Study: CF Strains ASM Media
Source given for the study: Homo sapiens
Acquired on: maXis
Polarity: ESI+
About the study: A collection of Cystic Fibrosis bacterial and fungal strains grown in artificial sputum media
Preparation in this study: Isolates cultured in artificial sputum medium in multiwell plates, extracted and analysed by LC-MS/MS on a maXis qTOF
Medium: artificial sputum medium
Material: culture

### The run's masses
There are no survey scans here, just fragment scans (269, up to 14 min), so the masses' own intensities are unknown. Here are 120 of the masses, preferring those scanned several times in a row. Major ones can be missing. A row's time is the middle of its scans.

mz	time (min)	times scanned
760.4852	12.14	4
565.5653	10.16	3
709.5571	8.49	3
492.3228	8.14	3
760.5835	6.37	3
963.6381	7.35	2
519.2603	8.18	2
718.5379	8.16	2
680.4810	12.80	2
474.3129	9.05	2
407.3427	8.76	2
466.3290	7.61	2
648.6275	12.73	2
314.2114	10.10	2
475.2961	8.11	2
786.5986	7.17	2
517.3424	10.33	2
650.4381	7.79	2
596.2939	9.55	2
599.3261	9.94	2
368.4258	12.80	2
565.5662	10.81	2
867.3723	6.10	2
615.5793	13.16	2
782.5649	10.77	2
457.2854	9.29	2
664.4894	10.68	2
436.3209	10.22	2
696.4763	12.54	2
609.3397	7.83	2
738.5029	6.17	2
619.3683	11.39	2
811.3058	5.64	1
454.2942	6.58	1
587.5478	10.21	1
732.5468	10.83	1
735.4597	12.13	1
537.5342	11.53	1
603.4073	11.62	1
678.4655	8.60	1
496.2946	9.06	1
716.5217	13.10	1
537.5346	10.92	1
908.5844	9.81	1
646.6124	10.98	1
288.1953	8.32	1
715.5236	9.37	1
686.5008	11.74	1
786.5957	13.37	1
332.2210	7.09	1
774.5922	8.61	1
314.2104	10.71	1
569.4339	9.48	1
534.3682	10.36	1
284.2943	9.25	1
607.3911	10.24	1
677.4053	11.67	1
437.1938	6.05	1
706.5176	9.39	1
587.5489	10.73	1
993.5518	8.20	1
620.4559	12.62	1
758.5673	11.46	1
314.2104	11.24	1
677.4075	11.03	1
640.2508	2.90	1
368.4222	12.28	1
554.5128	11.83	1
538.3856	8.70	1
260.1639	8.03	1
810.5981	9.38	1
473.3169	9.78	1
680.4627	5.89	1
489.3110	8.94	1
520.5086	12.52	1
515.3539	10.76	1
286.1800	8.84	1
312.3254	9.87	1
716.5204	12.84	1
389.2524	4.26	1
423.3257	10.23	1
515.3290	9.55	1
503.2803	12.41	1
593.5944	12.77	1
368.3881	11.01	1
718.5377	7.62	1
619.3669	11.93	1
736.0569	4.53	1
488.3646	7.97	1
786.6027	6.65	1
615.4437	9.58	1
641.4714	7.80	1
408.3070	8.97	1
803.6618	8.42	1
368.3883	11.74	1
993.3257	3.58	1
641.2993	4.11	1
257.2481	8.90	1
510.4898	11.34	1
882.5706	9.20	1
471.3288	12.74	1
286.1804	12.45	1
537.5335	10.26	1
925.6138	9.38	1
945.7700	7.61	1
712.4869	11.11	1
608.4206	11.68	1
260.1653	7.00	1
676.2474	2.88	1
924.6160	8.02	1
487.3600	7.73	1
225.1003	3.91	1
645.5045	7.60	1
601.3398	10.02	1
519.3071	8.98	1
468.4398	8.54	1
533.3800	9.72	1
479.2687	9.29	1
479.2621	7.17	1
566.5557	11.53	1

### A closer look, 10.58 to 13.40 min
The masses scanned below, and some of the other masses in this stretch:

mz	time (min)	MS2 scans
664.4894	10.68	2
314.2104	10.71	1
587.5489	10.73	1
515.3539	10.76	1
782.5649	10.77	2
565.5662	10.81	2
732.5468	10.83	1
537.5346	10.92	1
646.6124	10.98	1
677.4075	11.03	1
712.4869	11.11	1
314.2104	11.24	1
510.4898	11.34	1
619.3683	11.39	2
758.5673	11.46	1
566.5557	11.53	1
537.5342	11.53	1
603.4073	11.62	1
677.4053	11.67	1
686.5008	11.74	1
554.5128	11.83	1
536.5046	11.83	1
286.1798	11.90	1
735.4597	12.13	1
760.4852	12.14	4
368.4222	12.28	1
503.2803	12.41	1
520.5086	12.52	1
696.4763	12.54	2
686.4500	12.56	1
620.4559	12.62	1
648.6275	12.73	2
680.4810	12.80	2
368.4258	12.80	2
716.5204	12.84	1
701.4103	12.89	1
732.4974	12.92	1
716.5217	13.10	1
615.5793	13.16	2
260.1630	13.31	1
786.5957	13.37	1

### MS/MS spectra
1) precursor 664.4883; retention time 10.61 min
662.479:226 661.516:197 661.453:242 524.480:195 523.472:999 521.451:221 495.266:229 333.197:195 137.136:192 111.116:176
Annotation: Level 3: PE 30:0 | C35H70NO8P | [M+H]+.
Peak assignments: 111.116 C8H15+; 523.472 C33H63O4+

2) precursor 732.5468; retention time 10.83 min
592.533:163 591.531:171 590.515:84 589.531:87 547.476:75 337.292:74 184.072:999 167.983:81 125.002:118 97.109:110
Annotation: Precursor loses C2H8NO4P to 591.531. Formula: undetermined. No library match.

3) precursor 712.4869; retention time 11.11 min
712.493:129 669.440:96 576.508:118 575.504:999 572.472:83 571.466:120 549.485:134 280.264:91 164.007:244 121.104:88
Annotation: Ion C37H72NNaO8P+, likely [M+Na]+ of C37H72NO8P; structure open. Confidence 0.88. Likely class: Glycerophospholipids.
Peak assignments: 164.007 C2H8NNaO4P+; 280.264 C18H34NO+; 571.466 C35H64NaO4+; 572.472 C36H62NO4+; 575.504 C35H68NaO4+; 712.493 C37H72NNaO8P+ precursor

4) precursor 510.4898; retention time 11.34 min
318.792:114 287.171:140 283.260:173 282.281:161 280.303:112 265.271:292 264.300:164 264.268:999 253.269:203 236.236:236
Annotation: Cer 18:1;O2/14:0, C32H63NO3, [M+H]+; ceramide by its class-specific fragments. Double-bond positions are not determined.
Peak assignments: 236.236 C16H30N+; 264.268 C18H34N+; 282.281 C18H36NO+

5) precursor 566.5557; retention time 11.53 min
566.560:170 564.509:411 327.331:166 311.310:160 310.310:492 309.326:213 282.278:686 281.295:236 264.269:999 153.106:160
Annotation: The ion is C36H72NO3+. A better scan would help confirm this. Some main peaks are unassigned, so the spectrum may be mixed.

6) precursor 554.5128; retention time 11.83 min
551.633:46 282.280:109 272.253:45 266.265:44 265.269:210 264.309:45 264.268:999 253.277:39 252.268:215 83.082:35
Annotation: Ion C34H68NO4+, likely [M+H]+ of C34H67NO4; structure open. Confidence 0.95.
Peak assignments: 252.268 C17H34N+; 264.268 C18H34N+; 282.280 C18H36NO+

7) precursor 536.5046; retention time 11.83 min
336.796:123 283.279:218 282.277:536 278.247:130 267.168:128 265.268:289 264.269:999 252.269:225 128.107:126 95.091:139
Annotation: Appears at about the same time as scan 6, and the two masses fit one molecule, C34H67NO4, as [M+H]+ there and [M+H-H2O]+ here. Without that clue: ceramide; Cer 18:1;O2/16:1; C34H65NO3; [M+H]+.
Peak assignments: 128.107 C7H14NO+; 252.269 C17H34N+; 264.269 C18H34N+; 278.247 C18H32NO+; 282.277 C18H36NO+

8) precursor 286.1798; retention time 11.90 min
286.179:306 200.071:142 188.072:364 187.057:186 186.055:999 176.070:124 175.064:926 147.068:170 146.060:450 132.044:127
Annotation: Ion C18H24NO2+, likely [M+H]+ of C18H23NO2; structure open. Confidence 0.92. Likely class: Quinolines and derivatives.
Peak assignments: 132.044 C8H6NO+; 146.060 C9H8NO+; 186.055 C11H8NO2+; 188.072 C11H10NO2+ loss of C7H14; 200.071 C12H10NO2+ loss of C6H14; 286.179 C18H24NO2+ precursor

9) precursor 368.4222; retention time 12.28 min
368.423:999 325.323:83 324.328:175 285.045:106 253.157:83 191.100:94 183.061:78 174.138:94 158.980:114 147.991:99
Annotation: Ion formula probably C25H54N+. A better scan would help confirm this.

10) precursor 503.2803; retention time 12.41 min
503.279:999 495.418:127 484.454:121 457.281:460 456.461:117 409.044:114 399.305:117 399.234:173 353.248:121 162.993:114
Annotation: Formula: undetermined. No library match.

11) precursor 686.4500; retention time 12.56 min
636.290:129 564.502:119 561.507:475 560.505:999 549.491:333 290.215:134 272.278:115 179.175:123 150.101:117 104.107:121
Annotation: Small ions: 104.107 C5H14NO+. Formula: undetermined. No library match.

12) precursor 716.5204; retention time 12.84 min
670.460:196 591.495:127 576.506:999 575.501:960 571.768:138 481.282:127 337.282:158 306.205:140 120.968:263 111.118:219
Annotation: Level 3: PE 34:2 | C39H74NO8P | [M+H]+.
Peak assignments: 111.118 C8H15+; 120.968 C2H2O4P+; 306.205 C18H28NO3+; 575.501 C37H67O4+

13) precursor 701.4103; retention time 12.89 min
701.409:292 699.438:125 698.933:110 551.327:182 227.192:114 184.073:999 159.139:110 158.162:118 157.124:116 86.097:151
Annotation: Small ions: 159.139 C9H19O2+, 86.097 C5H12N+. Formula: undetermined. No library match.

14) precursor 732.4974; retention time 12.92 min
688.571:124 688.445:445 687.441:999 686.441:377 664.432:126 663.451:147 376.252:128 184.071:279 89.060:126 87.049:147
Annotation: Likely the lipid PC O-34:8 (C42H70NO7P, [M+H]+). Confidence 0.75.
Peak assignments: 664.432 C37H63NO7P+ loss of C5H8; 687.441 C40H64O7P+ loss of C2H7N

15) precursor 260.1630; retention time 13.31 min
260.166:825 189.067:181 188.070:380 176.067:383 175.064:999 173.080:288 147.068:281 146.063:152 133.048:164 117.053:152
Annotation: [M+H]+ of C16H21NO2; best candidate, uncertain: 2-heptyl-3-hydroxy-4(1H)-Quinolone, CCCCCCCc1nc2ccccc2c(O)c1O.

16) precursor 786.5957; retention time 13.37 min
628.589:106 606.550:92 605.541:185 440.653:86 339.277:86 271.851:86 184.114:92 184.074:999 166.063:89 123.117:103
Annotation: Ion formula probably C44H85NO8P+. Confidence 0.56.
Peak assignments: 123.117 C9H15+; 166.063 C5H13NO3P+; 184.074 C5H15NO4P+; 628.589 C38H78NO5+

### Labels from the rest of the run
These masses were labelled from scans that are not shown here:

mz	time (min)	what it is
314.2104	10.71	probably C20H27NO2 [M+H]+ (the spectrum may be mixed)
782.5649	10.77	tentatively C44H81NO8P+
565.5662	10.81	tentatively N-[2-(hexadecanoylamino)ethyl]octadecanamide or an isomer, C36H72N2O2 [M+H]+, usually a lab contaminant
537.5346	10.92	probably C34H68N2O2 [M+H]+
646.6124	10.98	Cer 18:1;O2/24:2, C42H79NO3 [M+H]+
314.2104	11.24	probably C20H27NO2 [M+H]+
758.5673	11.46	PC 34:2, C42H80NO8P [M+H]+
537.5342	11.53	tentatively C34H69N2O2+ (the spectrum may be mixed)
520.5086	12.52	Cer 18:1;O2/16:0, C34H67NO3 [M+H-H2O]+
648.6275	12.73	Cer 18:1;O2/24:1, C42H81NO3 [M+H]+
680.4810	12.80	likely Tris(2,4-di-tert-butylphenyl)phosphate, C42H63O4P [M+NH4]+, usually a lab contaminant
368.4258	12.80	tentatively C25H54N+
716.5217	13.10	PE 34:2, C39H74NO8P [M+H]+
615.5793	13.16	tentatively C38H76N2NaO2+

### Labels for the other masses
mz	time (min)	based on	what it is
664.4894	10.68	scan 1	PE 30:0, C35H70NO8P [M+H]+
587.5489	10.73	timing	probably [M+Na]+ of the molecule that gives 565.5662 (tentatively N-[2-(hexadecanoylamino)ethyl]octadecanamide or an isomer), usually a lab contaminant
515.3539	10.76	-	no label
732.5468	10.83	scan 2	no label
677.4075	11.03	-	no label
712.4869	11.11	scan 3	probably C37H72NO8P [M+Na]+
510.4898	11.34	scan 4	Cer 18:1;O2/14:0, C32H63NO3 [M+H]+
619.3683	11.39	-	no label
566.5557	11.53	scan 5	probably C36H72NO3+ (the spectrum may be mixed)
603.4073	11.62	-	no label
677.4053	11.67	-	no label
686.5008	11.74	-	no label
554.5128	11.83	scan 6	probably C34H67NO4 [M+H]+
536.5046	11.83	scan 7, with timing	Cer 18:1;O2/16:1, C34H65NO3 [M+H]+, though it may just be [M+H-H2O]+ of the molecule that gives 554.5128 (C34H67NO4)
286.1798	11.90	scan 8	probably C18H23NO2 [M+H]+
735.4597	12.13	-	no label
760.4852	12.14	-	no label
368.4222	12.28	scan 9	tentatively C25H54N+
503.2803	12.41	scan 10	no label
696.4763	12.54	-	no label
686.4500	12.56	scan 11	no label
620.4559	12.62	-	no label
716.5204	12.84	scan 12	PE 34:2, C39H74NO8P [M+H]+
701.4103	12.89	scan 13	no label
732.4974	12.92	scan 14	likely PC O-34:8, C42H70NO7P [M+H]+
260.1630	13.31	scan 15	tentatively 2-heptyl-3-hydroxy-4(1H)-Quinolone, C16H21NO2 [M+H]+
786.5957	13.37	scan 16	tentatively C44H85NO8P+

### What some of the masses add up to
- At 10.81 min, 2 masses probably come from one molecule, tentatively N-[2-(hexadecanoylamino)ethyl]octadecanamide or an isomer (C36H72N2O2), usually a lab contaminant: 565.5662 [M+H]+ and 587.5489 [M+Na]+.